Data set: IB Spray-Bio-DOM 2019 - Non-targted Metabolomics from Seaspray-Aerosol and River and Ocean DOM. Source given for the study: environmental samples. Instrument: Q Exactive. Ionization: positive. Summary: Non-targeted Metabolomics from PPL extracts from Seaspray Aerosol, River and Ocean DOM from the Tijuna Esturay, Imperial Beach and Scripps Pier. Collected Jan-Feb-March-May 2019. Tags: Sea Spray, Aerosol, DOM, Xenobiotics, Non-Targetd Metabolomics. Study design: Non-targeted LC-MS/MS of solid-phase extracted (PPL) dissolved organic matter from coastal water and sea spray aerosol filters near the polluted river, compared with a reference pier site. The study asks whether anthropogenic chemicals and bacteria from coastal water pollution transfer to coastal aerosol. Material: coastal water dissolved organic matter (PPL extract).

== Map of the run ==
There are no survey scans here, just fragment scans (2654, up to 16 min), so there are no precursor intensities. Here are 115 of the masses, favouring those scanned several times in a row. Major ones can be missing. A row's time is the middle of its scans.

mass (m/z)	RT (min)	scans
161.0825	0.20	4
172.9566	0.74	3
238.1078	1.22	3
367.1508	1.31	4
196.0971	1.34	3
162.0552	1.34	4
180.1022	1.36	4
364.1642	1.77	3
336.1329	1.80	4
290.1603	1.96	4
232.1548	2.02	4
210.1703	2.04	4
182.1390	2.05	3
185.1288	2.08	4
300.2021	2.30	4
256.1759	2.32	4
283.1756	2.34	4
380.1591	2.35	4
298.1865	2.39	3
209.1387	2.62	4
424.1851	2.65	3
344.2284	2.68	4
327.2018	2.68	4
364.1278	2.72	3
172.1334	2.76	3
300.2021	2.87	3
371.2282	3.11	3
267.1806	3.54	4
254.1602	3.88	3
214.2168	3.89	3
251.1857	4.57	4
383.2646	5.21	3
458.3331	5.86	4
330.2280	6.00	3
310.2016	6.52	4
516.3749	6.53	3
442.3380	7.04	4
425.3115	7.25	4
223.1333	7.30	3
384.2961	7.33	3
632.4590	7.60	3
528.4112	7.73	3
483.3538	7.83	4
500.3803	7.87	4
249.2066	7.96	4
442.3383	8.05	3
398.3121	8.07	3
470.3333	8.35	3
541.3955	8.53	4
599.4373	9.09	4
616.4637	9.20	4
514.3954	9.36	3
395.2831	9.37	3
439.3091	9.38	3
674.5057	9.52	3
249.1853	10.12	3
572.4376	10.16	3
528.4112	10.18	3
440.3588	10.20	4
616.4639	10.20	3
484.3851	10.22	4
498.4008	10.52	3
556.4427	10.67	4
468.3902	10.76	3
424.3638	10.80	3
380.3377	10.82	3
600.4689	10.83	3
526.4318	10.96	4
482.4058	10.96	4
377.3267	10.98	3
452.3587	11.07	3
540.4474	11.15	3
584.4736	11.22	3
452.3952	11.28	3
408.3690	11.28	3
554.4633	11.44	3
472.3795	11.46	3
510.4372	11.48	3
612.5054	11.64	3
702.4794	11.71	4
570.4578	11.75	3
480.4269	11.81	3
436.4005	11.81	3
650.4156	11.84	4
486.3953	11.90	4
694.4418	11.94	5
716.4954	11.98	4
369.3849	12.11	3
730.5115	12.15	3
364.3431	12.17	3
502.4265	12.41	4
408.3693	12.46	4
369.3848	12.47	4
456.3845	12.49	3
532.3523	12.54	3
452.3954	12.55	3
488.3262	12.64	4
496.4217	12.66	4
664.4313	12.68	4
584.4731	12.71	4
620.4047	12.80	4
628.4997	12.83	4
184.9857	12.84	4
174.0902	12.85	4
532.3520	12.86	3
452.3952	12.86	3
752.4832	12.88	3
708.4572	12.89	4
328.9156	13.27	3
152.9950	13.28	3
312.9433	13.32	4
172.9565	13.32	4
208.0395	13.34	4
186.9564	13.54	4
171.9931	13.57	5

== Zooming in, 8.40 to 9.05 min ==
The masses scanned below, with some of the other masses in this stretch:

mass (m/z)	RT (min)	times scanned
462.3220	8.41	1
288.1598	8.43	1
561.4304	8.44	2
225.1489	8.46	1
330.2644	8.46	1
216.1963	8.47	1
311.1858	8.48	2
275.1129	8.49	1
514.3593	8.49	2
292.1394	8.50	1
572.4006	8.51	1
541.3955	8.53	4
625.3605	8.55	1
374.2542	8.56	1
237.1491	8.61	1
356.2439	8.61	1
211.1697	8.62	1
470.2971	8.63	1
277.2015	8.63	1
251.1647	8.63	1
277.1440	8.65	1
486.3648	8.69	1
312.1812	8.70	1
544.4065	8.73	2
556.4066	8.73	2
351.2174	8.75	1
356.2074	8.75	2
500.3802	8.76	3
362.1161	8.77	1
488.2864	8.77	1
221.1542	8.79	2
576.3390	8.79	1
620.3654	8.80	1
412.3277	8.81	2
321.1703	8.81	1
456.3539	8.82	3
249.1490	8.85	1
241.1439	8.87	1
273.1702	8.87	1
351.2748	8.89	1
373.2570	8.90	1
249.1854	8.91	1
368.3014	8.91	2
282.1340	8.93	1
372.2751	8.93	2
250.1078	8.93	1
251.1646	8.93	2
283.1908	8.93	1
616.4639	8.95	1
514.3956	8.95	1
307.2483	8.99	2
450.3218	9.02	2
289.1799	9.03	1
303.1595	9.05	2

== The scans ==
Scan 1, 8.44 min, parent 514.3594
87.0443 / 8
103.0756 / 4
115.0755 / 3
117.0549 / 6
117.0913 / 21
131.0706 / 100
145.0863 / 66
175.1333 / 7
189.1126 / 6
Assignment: Likely formula C24H48O10 ([M+NH4]+, ion C24H52NO10+).
Structure candidates for C24H48O10 [M+NH4]+, most likely first: CC(O)COC(C)COC(C)COC(C)COC(C)COC(C)COC(C)COC(C)C(=O)O (in silico) 0.13; CC(O)COC(C)COC(C)COC(C)COC(C)COC(C)COC(C)COCCC(=O)O 0.10; CC(O)COC(C)COC(C)COC(C)C(=O)OC(C)COC(C)COC(C)COC(C)CO 0.04; something else 0.73
Annotated peaks: 189.1126 C9H17O4+; 175.1333 C9H19O3+; 145.0863 C7H13O3+; 131.0706 C6H11O3+; 117.0913 C6H13O2+; 117.0549 C5H9O3+; 87.0443 C4H7O2+

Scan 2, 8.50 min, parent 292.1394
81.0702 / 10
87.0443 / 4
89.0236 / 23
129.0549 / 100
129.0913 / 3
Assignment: Likely formula C12H18O7 ([M+NH4]+, ion C12H22NO7+).
Structure candidates for C12H18O7 [M+NH4]+, most likely first: C=CCOC(=O)OCCOCCOC(=O)OCC=C 0.40; something else 0.60
Annotated peaks: 129.0549 C6H9O3+; 89.0236 C3H5O3+; 87.0443 C4H7O2+; 81.0702 C6H9+

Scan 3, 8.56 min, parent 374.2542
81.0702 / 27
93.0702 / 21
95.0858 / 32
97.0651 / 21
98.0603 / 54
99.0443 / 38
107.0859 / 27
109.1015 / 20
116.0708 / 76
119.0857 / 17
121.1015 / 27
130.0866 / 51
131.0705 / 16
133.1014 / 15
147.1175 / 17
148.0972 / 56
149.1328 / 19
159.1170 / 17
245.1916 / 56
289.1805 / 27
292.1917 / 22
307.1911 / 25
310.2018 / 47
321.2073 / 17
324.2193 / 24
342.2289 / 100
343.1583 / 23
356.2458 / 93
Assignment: Composition C19H36NO6+; not identified further.
Annotated peaks: 342.2289 C18H32NO5+ (loss of CH4O); 321.2073 C19H29O4+ (loss of 2 H2O + NH3); 310.2018 C17H28NO4+; 307.1911 C18H27O4+; 292.1917 C17H26NO3+; 289.1805 C18H25O3+; 159.1170 C12H15+; 149.1328 C11H17+; 148.0972 C6H14NO3+; 147.1175 C11H15+; 133.1014 C10H13+; 131.0705 C6H11O3+; 130.0866 C6H12NO2+; 121.1015 C9H13+; 119.0857 C9H11+; 116.0708 C5H10NO2+; 109.1015 C8H13+; 107.0859 C8H11+; 99.0443 C5H7O2+; 98.0603 C5H8NO+; 97.0651 C6H9O+; 95.0858 C7H11+; 93.0702 C7H9+; 81.0702 C6H9+

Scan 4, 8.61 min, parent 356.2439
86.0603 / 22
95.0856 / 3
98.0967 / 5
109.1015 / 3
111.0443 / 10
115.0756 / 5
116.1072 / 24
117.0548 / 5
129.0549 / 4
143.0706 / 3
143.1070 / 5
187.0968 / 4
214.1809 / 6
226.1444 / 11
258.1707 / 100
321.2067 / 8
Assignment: Composition C19H34NO5+; not identified further.
Annotated peaks: 321.2067 C19H29O4+ (loss of H2O + NH3); 258.1707 C13H24NO4+ (loss of C6H10O); 226.1444 C12H20NO3+; 214.1809 C12H24NO2+; 143.1070 C8H15O2+; 117.0548 C5H9O3+; 115.0756 C6H11O2+; 111.0443 C6H7O2+

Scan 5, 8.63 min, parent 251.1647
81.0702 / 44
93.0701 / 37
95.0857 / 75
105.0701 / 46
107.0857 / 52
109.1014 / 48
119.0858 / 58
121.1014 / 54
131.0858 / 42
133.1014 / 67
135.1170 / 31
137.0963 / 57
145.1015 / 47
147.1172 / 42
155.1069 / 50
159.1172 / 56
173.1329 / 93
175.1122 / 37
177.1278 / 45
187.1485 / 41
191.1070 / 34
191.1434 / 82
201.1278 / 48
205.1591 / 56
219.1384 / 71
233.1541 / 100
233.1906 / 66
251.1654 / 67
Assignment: Composition C15H23O3+; not identified further.
Annotated peaks: 251.1654 C15H23O3+ (precursor); 233.1541 C15H21O2+ (loss of H2O); 219.1384 C14H19O2+ (loss of CH4O); 205.1591 C14H21O+ (loss of CH2O2); 201.1278 C14H17O+; 191.1434 C13H19O+ (loss of C2H4O2); 191.1070 C12H15O2+ (loss of C3H8O); 187.1485 C14H19+ (loss of CH2O2 + H2O); 177.1278 C12H17O+ (loss of C3H6O2); 175.1122 C12H15O+ (loss of C3H8O2); 173.1329 C13H17+ (loss of C2H6O3); 159.1172 C12H15+ (loss of C3H8O3); 155.1069 C9H15O2+ (loss of C6H8O); 147.1172 C11H15+; 145.1015 C11H13+; 137.0963 C9H13O+; 135.1170 C10H15+; 133.1014 C10H13+; 131.0858 C10H11+; 121.1014 C9H13+; 119.0858 C9H11+; 109.1014 C8H13+; 107.0857 C8H11+; 105.0701 C8H9+; 95.0857 C7H11+; 93.0701 C7H9+; 81.0702 C6H9+

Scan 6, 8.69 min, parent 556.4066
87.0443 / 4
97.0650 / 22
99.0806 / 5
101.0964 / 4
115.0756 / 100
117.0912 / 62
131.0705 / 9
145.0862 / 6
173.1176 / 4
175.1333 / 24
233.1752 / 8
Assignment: Likely formula C27H54O10 ([M+NH4]+, ion C27H58NO10+).
Annotated peaks: 233.1752 C12H25O4+; 175.1333 C9H19O3+; 173.1176 C9H17O3+; 145.0862 C7H13O3+; 131.0705 C6H11O3+; 117.0912 C6H13O2+; 115.0756 C6H11O2+; 99.0806 C6H11O+; 97.0650 C6H9O+

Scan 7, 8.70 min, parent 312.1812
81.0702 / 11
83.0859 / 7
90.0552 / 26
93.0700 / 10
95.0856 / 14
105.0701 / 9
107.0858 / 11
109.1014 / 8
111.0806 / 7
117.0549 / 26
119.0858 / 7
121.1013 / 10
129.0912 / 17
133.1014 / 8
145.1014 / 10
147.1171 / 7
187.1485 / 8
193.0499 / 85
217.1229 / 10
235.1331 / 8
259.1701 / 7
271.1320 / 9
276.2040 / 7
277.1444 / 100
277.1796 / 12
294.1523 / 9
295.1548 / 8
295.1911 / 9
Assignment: Ion formula probably C16H26NO5+. This ion alone may not settle the call.
Annotated peaks: 295.1548 C16H23O5+ (loss of NH3); 277.1444 C16H21O4+ (loss of H2O + NH3); 235.1331 C14H19O3+ (loss of C2H7NO2); 217.1229 C14H17O2+; 187.1485 C14H19+; 147.1171 C11H15+; 145.1014 C11H13+; 133.1014 C10H13+; 129.0912 C7H13O2+; 121.1013 C9H13+; 119.0858 C9H11+; 117.0549 C5H9O3+; 111.0806 C7H11O+; 109.1014 C8H13+; 107.0858 C8H11+; 105.0701 C8H9+; 95.0856 C7H11+; 93.0700 C7H9+; 83.0859 C6H11+; 81.0702 C6H9+

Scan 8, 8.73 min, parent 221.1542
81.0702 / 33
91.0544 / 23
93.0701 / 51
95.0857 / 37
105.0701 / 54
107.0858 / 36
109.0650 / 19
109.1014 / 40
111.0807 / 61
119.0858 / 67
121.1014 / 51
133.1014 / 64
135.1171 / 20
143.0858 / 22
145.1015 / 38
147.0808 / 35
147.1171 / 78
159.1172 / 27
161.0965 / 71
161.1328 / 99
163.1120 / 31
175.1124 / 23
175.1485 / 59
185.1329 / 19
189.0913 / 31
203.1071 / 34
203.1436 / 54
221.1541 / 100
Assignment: Composition C14H21O2+; not identified further.
Annotated peaks: 221.1541 C14H21O2+ (precursor); 203.1436 C14H19O+ (loss of H2O); 185.1329 C14H17+ (loss of 2 H2O); 175.1485 C13H19+ (loss of CH2O2); 175.1124 C12H15O+ (loss of C2H6O); 163.1120 C11H15O+ (loss of C3H6O); 161.1328 C12H17+ (loss of C2H4O2); 161.0965 C11H13O+ (loss of C3H8O); 159.1172 C12H15+ (loss of C2H6O2); 147.1171 C11H15+ (loss of C3H6O2); 147.0808 C10H11O+ (loss of C4H10O); 145.1015 C11H13+ (loss of C3H8O2); 143.0858 C11H11+; 135.1171 C10H15+ (loss of C4H6O2); 133.1014 C10H13+ (loss of C4H8O2); 121.1014 C9H13+; 119.0858 C9H11+; 111.0807 C7H11O+; 109.1014 C8H13+; 109.0650 C7H9O+; 107.0858 C8H11+; 105.0701 C8H9+; 95.0857 C7H11+; 93.0701 C7H9+; 91.0544 C7H7+; 81.0702 C6H9+

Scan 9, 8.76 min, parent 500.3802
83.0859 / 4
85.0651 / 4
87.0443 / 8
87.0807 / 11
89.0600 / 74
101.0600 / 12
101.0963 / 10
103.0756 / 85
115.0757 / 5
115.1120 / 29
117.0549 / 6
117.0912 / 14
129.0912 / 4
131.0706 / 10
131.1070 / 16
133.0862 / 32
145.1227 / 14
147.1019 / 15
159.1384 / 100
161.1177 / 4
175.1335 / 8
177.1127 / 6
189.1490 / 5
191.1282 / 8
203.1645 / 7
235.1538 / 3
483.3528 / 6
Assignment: Likely formula C24H50O9 ([M+NH4]+, ion C24H54NO9+).
Annotated peaks: 483.3528 C24H51O9+ (loss of NH3); 203.1645 C11H23O3+; 191.1282 C9H19O4+; 189.1490 C10H21O3+; 177.1127 C8H17O4+; 175.1335 C9H19O3+; 159.1384 C9H19O2+; 147.1019 C7H15O3+; 145.1227 C8H17O2+; 133.0862 C6H13O3+; 131.1070 C7H15O2+; 131.0706 C6H11O3+; 117.0912 C6H13O2+; 117.0549 C5H9O3+; 115.1120 C7H15O+; 115.0757 C6H11O2+; 103.0756 C5H11O2+; 101.0963 C6H13O+; 101.0600 C5H9O2+; 89.0600 C4H9O2+; 87.0807 C5H11O+; 87.0443 C4H7O2+

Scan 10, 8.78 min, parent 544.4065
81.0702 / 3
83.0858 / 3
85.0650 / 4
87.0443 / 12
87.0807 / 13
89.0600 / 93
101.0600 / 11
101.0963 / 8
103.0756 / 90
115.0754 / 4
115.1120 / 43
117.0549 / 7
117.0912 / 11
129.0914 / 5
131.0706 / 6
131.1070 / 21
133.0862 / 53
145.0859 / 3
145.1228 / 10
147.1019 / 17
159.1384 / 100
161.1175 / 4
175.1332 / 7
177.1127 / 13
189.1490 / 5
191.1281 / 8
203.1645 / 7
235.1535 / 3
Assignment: Likely formula C26H54O10 ([M+NH4]+, ion C26H58NO10+).
Annotated peaks: 203.1645 C11H23O3+; 191.1281 C9H19O4+; 189.1490 C10H21O3+; 177.1127 C8H17O4+; 175.1332 C9H19O3+; 159.1384 C9H19O2+; 147.1019 C7H15O3+; 145.1228 C8H17O2+; 133.0862 C6H13O3+; 131.1070 C7H15O2+; 131.0706 C6H11O3+; 129.0914 C7H13O2+; 117.0912 C6H13O2+; 117.0549 C5H9O3+; 115.1120 C7H15O+; 115.0754 C6H11O2+; 103.0756 C5H11O2+; 101.0963 C6H13O+; 101.0600 C5H9O2+; 89.0600 C4H9O2+; 87.0807 C5H11O+; 87.0443 C4H7O2+; 85.0650 C5H9O+

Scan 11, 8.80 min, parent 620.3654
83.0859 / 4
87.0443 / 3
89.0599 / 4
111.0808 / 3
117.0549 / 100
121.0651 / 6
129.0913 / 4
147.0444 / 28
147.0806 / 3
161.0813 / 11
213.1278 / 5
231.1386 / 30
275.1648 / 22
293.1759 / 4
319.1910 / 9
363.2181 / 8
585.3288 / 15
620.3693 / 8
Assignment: Likely formula C30H50O12 ([M+NH4]+, ion C30H54NO12+).
Annotated peaks: 620.3693 C30H54NO12+ (precursor); 585.3288 C30H49O11+ (loss of H2O + NH3); 319.1910 C19H27O4+; 293.1759 C17H25O4+; 275.1648 C17H23O3+; 231.1386 C15H19O2+; 213.1278 C15H17O+; 161.0813 C7H13O4+; 147.0444 C9H7O2+; 121.0651 C8H9O+; 117.0549 C5H9O3+

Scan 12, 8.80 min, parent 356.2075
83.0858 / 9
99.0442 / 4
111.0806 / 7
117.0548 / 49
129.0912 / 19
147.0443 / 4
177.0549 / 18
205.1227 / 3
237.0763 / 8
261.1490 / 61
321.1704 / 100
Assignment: Likely formula C18H26O6 ([M+NH4]+, ion C18H30NO6+).
Annotated peaks: 321.1704 C18H25O5+ (loss of H2O + NH3); 261.1490 C16H21O3+; 177.0549 C10H9O3+; 147.0443 C9H7O2+; 129.0912 C7H13O2+; 117.0548 C5H9O3+; 111.0806 C7H11O+; 83.0858 C6H11+

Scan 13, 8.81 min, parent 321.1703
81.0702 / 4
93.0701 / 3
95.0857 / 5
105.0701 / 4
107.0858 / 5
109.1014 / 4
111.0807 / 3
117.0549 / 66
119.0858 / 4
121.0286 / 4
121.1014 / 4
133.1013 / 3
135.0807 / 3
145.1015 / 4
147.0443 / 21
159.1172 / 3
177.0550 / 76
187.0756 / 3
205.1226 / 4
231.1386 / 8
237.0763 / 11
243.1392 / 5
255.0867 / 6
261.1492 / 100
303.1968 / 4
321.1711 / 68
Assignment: Comes out with scan 12, and together they fit one molecule, C18H26O6, as [M+NH4]+ there and [M+H-H2O]+ here. That would make the ion C18H25O5+.
Annotated peaks: 321.1711 C18H25O5+ (precursor); 261.1492 C16H21O3+ (loss of C2H4O2); 243.1392 C16H19O2+ (loss of C2H6O3); 237.0763 C12H13O5+ (loss of C6H12); 231.1386 C15H19O2+ (loss of C3H6O3); 177.0550 C10H9O3+; 147.0443 C9H7O2+; 117.0549 C5H9O3+; 107.0858 C8H11+; 95.0857 C7H11+; 81.0702 C6H9+

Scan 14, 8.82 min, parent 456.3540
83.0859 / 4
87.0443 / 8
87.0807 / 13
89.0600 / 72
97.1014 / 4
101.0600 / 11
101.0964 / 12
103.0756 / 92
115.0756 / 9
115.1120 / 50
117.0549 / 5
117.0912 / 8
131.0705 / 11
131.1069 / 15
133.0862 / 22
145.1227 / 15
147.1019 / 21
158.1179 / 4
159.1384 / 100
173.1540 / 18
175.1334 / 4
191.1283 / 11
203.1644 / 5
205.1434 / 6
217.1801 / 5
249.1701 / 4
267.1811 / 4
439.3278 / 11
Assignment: Likely formula C22H46O8 ([M+NH4]+, ion C22H50NO8+).
Annotated peaks: 439.3278 C22H47O8+ (loss of NH3); 249.1701 C12H25O5+; 217.1801 C12H25O3+; 205.1434 C10H21O4+; 203.1644 C11H23O3+; 191.1283 C9H19O4+; 175.1334 C9H19O3+; 173.1540 C10H21O2+; 159.1384 C9H19O2+; 158.1179 C8H16NO2+; 147.1019 C7H15O3+; 145.1227 C8H17O2+; 133.0862 C6H13O3+; 131.1069 C7H15O2+; 131.0705 C6H11O3+; 117.0912 C6H13O2+; 117.0549 C5H9O3+; 115.1120 C7H15O+; 115.0756 C6H11O2+; 103.0756 C5H11O2+; 101.0964 C6H13O+; 101.0600 C5H9O2+; 89.0600 C4H9O2+; 87.0807 C5H11O+; 87.0443 C4H7O2+

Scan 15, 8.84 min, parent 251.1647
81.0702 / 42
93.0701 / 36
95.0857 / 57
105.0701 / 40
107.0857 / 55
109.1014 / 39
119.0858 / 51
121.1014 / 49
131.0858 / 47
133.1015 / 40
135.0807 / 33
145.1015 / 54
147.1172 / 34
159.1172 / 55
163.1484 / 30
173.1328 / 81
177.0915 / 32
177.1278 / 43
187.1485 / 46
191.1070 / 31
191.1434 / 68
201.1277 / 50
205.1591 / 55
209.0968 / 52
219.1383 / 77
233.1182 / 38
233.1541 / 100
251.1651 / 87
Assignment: Likely formula C15H22O3 ([M+H]+, ion C15H23O3+).
Annotated peaks: 251.1651 C15H23O3+ (precursor); 233.1541 C15H21O2+ (loss of H2O); 219.1383 C14H19O2+ (loss of CH4O); 205.1591 C14H21O+ (loss of CH2O2); 201.1277 C14H17O+; 191.1434 C13H19O+ (loss of C2H4O2); 191.1070 C12H15O2+ (loss of C3H8O); 187.1485 C14H19+ (loss of CH2O2 + H2O); 177.1278 C12H17O+ (loss of C3H6O2); 177.0915 C11H13O2+ (loss of C4H10O); 173.1328 C13H17+ (loss of C2H6O3); 163.1484 C12H19+ (loss of C3H4O3); 159.1172 C12H15+ (loss of C3H8O3); 147.1172 C11H15+; 145.1015 C11H13+; 135.0807 C9H11O+; 133.1015 C10H13+; 131.0858 C10H11+; 121.1014 C9H13+; 119.0858 C9H11+; 109.1014 C8H13+; 107.0857 C8H11+; 105.0701 C8H9+; 95.0857 C7H11+; 93.0701 C7H9+; 81.0702 C6H9+

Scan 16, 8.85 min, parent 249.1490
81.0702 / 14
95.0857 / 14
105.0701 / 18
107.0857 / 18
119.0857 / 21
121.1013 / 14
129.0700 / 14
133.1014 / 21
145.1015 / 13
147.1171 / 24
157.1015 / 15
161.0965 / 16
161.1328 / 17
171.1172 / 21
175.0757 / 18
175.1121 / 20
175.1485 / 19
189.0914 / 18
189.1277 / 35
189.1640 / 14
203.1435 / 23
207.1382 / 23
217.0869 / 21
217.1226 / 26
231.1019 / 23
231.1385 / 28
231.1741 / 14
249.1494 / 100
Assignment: Composition C15H21O3+; not identified further.
Annotated peaks: 249.1494 C15H21O3+ (precursor); 231.1385 C15H19O2+ (loss of H2O); 217.1226 C14H17O2+ (loss of CH4O); 207.1382 C13H19O2+ (loss of C2H2O); 203.1435 C14H19O+ (loss of CH2O2); 189.1277 C13H17O+ (loss of C2H4O2); 189.0914 C12H13O2+ (loss of C3H8O); 175.1485 C13H19+ (loss of C2H2O3); 175.1121 C12H15O+ (loss of C3H6O2); 175.0757 C11H11O2+ (loss of C4H10O); 171.1172 C13H15+ (loss of C2H6O3); 161.1328 C12H17+ (loss of C3H4O3); 161.0965 C11H13O+ (loss of C4H8O2); 157.1015 C12H13+ (loss of C3H8O3); 147.1171 C11H15+; 145.1015 C11H13+; 133.1014 C10H13+; 129.0700 C10H9+; 121.1013 C9H13+; 119.0857 C9H11+; 107.0857 C8H11+; 105.0701 C8H9+; 95.0857 C7H11+; 81.0702 C6H9+

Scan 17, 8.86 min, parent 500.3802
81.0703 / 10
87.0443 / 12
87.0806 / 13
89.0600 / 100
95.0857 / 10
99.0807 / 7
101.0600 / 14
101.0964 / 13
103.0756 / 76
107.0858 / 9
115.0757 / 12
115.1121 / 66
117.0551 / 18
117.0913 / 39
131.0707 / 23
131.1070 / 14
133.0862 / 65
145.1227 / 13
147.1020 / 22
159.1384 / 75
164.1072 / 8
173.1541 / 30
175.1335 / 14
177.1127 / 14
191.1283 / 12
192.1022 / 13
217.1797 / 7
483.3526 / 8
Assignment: Likely formula C24H50O9 ([M+NH4]+, ion C24H54NO9+).
Annotated peaks: 483.3526 C24H51O9+ (loss of NH3); 217.1797 C12H25O3+; 192.1022 C11H14NO2+; 191.1283 C9H19O4+; 177.1127 C8H17O4+; 175.1335 C9H19O3+; 173.1541 C10H21O2+; 164.1072 C10H14NO+; 159.1384 C9H19O2+; 147.1020 C7H15O3+; 145.1227 C8H17O2+; 133.0862 C6H13O3+; 131.1070 C7H15O2+; 131.0707 C6H11O3+; 117.0913 C6H13O2+; 117.0551 C5H9O3+; 115.1121 C7H15O+; 115.0757 C6H11O2+; 107.0858 C8H11+; 103.0756 C5H11O2+; 101.0964 C6H13O+; 101.0600 C5H9O2+; 99.0807 C6H11O+; 95.0857 C7H11+; 89.0600 C4H9O2+; 87.0806 C5H11O+; 87.0443 C4H7O2+; 81.0703 C6H9+

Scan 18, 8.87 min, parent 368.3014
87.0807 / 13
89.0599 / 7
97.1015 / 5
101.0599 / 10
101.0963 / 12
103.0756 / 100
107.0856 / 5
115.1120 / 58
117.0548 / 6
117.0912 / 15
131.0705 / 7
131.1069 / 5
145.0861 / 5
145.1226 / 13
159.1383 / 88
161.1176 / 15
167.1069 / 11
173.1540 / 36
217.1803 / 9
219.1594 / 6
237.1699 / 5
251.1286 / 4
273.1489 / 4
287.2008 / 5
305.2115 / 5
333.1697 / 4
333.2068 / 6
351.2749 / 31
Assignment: Likely formula C18H38O6 ([M+NH4]+, ion C18H42NO6+).
Annotated peaks: 351.2749 C18H39O6+ (loss of NH3); 237.1699 C11H25O5+; 173.1540 C10H21O2+; 167.1069 C10H15O2+; 161.1176 C8H17O3+; 159.1383 C9H19O2+; 145.1226 C8H17O2+; 145.0861 C7H13O3+; 131.1069 C7H15O2+; 131.0705 C6H11O3+; 117.0912 C6H13O2+; 117.0548 C5H9O3+; 115.1120 C7H15O+; 107.0856 C8H11+; 103.0756 C5H11O2+; 101.0963 C6H13O+; 101.0599 C5H9O2+; 97.1015 C7H13+; 89.0599 C4H9O2+; 87.0807 C5H11O+

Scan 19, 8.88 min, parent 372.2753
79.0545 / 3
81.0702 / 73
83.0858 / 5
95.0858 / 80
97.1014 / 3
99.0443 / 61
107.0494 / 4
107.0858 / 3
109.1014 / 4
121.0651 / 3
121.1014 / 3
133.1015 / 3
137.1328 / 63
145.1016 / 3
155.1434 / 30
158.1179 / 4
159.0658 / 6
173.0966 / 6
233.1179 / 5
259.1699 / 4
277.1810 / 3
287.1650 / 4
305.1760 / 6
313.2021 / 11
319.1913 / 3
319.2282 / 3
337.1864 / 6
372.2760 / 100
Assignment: Composition C20H38NO5+; not identified further.
Annotated peaks: 372.2760 C20H38NO5+ (precursor); 313.2021 C17H29O5+ (loss of C3H9N); 259.1699 C17H23O2+; 173.0966 C12H13O+; 159.0658 C7H11O4+; 158.1179 C8H16NO2+; 155.1434 C10H19O+; 137.1328 C10H17+; 109.1014 C8H13+; 107.0858 C8H11+; 107.0494 C7H7O+; 99.0443 C5H7O2+; 95.0858 C7H11+; 83.0858 C6H11+; 81.0702 C6H9+

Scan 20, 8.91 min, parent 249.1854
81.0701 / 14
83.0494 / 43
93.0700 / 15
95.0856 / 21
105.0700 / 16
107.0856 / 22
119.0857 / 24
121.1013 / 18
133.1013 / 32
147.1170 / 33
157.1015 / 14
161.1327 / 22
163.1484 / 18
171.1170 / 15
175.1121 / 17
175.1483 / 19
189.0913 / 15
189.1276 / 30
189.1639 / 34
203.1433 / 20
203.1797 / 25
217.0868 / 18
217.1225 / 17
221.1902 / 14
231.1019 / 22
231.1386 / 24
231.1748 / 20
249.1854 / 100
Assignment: Composition C16H25O2+; not identified further.
Annotated peaks: 249.1854 C16H25O2+ (precursor); 231.1748 C16H23O+ (loss of H2O); 221.1902 C15H25O+ (loss of CO); 203.1797 C15H23+ (loss of CH2O2); 203.1433 C14H19O+ (loss of C2H6O); 189.1639 C14H21+ (loss of C2H4O2); 189.1276 C13H17O+ (loss of C3H8O); 175.1483 C13H19+ (loss of C3H6O2); 175.1121 C12H15O+ (loss of C4H10O); 171.1170 C13H15+; 163.1484 C12H19+ (loss of C4H6O2); 161.1327 C12H17+ (loss of C4H8O2); 147.1170 C11H15+; 133.1013 C10H13+; 121.1013 C9H13+; 119.0857 C9H11+; 107.0856 C8H11+; 105.0700 C8H9+; 95.0856 C7H11+; 93.0700 C7H9+; 83.0494 C5H7O+; 81.0701 C6H9+

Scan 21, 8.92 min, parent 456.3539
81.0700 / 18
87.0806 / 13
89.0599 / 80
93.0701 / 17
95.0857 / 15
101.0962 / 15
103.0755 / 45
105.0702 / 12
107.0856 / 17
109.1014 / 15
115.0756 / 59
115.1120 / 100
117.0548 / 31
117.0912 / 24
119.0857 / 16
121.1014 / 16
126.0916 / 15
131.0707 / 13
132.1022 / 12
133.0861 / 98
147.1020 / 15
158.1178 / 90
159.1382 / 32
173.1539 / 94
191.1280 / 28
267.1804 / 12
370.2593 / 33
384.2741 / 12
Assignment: Composition C22H50NO8+; not identified further.
Annotated peaks: 267.1804 C12H27O6+; 191.1280 C9H19O4+; 173.1539 C10H21O2+; 159.1382 C9H19O2+; 158.1178 C8H16NO2+; 147.1020 C7H15O3+; 133.0861 C6H13O3+; 131.0707 C6H11O3+; 121.1014 C9H13+; 119.0857 C9H11+; 117.0912 C6H13O2+; 117.0548 C5H9O3+; 115.1120 C7H15O+; 115.0756 C6H11O2+; 109.1014 C8H13+; 107.0856 C8H11+; 105.0702 C8H9+; 103.0755 C5H11O2+; 101.0962 C6H13O+; 95.0857 C7H11+; 93.0701 C7H9+; 89.0599 C4H9O2+; 87.0806 C5H11O+; 81.0700 C6H9+

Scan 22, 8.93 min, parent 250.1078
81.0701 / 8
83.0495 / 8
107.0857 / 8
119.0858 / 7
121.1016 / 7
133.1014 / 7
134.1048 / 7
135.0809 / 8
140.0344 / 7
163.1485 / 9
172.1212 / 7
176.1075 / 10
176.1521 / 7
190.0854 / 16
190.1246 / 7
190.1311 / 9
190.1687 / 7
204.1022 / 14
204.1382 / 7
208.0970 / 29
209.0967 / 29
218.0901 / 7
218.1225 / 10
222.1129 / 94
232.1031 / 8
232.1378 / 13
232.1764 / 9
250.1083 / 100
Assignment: Ion formula probably C13H16NO4+.
Annotated peaks: 250.1083 C13H16NO4+ (precursor); 222.1129 C12H16NO3+ (loss of CO); 208.0970 C11H14NO3+ (loss of C2H2O); 204.1022 C12H14NO2+ (loss of CH2O2); 176.1075 C11H14NO+ (loss of C2H2O3); 140.0344 C6H6NO3+; 135.0809 C9H11O+; 133.1014 C10H13+; 121.1016 C9H13+; 119.0858 C9H11+; 107.0857 C8H11+; 83.0495 C5H7O+; 81.0701 C6H9+

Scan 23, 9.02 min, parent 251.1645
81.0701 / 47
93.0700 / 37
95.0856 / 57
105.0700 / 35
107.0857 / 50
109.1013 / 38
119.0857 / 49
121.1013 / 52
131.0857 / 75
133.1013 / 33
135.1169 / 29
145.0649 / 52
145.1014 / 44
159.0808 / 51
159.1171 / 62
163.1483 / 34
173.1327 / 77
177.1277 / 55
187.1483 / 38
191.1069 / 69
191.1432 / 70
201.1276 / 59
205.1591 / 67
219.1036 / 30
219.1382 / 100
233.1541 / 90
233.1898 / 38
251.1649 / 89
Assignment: Likely formula C15H22O3 ([M+H]+, ion C15H23O3+).
Annotated peaks: 251.1649 C15H23O3+ (precursor); 233.1541 C15H21O2+ (loss of H2O); 219.1382 C14H19O2+ (loss of CH4O); 205.1591 C14H21O+ (loss of CH2O2); 201.1276 C14H17O+; 191.1432 C13H19O+ (loss of C2H4O2); 191.1069 C12H15O2+ (loss of C3H8O); 187.1483 C14H19+ (loss of CH2O2 + H2O); 177.1277 C12H17O+ (loss of C3H6O2); 173.1327 C13H17+ (loss of C2H6O3); 163.1483 C12H19+ (loss of C3H4O3); 159.1171 C12H15+ (loss of C3H8O3); 145.1014 C11H13+; 135.1169 C10H15+; 133.1013 C10H13+; 131.0857 C10H11+; 121.1013 C9H13+; 119.0857 C9H11+; 109.1013 C8H13+; 107.0857 C8H11+; 105.0700 C8H9+; 95.0856 C7H11+; 93.0700 C7H9+; 81.0701 C6H9+

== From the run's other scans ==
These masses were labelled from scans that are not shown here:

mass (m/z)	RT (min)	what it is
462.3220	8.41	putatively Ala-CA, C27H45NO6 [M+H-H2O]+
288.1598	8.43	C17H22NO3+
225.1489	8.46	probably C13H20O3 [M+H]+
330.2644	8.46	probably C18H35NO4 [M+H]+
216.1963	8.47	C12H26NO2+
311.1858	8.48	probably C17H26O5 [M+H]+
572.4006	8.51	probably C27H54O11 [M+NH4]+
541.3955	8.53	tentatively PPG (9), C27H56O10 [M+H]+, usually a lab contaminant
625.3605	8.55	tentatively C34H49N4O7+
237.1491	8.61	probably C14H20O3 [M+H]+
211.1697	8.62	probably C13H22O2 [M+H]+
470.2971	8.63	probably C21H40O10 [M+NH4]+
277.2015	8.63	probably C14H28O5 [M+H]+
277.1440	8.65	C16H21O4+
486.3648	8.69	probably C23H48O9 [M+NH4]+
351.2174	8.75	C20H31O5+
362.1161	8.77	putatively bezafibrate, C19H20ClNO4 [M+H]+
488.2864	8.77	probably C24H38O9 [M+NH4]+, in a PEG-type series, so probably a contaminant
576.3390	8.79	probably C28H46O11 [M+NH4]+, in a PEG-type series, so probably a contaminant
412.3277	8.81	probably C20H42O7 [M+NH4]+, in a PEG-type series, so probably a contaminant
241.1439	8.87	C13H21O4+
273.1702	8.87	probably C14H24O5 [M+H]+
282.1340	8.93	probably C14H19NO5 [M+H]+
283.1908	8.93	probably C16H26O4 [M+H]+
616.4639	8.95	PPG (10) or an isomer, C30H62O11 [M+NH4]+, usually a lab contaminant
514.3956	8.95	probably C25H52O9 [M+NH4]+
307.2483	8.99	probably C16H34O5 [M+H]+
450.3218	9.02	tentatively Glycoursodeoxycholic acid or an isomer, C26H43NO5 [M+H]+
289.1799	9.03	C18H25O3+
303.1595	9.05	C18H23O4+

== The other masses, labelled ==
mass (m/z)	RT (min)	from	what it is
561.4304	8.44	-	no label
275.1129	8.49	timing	probably [M+H]+ of the molecule that gives 292.1394 (C12H18O7)
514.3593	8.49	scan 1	probably C24H48O10 [M+NH4]+
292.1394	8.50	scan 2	probably C12H18O7 [M+NH4]+
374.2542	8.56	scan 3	C19H36NO6+
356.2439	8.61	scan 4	C19H34NO5+
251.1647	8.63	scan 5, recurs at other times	C15H23O3+ (perhaps background, or a peak's tail)
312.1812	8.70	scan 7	tentatively C16H26NO5+, in a PEG-type series, so probably a contaminant
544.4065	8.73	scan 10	probably C26H54O10 [M+NH4]+, in a PEG-type series, so probably a contaminant
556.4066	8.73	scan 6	probably C27H54O10 [M+NH4]+
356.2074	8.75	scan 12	probably C18H26O6 [M+NH4]+, in a PEG-type series, so probably a contaminant
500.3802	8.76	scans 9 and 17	probably C24H50O9 [M+NH4]+, in a PEG-type series, so probably a contaminant
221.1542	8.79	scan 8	C14H21O2+
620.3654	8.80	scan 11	probably C30H50O12 [M+NH4]+, in a PEG-type series, so probably a contaminant
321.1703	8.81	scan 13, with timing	probably [M+H-H2O]+ of the molecule that gives 356.2074 (C18H26O6), in a PEG-type series, so probably a contaminant
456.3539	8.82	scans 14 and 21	probably C22H46O8 [M+NH4]+, in a PEG-type series, so probably a contaminant
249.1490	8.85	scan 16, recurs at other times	C15H21O3+ (perhaps background, or a peak's tail)
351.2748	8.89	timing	probably [M+H]+ of the molecule that gives 368.3014 (C18H38O6), in a PEG-type series, so probably a contaminant
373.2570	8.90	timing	probably [M+Na]+ of the molecule that gives 368.3014 (C18H38O6), in a PEG-type series, so probably a contaminant
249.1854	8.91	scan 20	C16H25O2+
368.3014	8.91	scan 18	probably C18H38O6 [M+NH4]+, in a PEG-type series, so probably a contaminant
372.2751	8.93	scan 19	C20H38NO5+
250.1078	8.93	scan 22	tentatively C13H16NO4+
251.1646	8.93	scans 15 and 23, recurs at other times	probably C15H22O3 [M+H]+ (perhaps background, or a peak's tail)

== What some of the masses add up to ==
- At 8.50 min, 2 masses probably come from one molecule, C12H18O7: 292.1394 [M+NH4]+ and 275.1129 [M+H]+.
- At 8.75 min, 2 masses probably come from one molecule, C18H26O6, in a PEG-type series, so probably a contaminant: 356.2074 [M+NH4]+ and 321.1703 [M+H-H2O]+.
- At 8.91 min, 3 masses probably come from one molecule, C18H38O6, in a PEG-type series, so probably a contaminant: 368.3014 [M+NH4]+, 351.2748 [M+H]+ and 373.2570 [M+Na]+.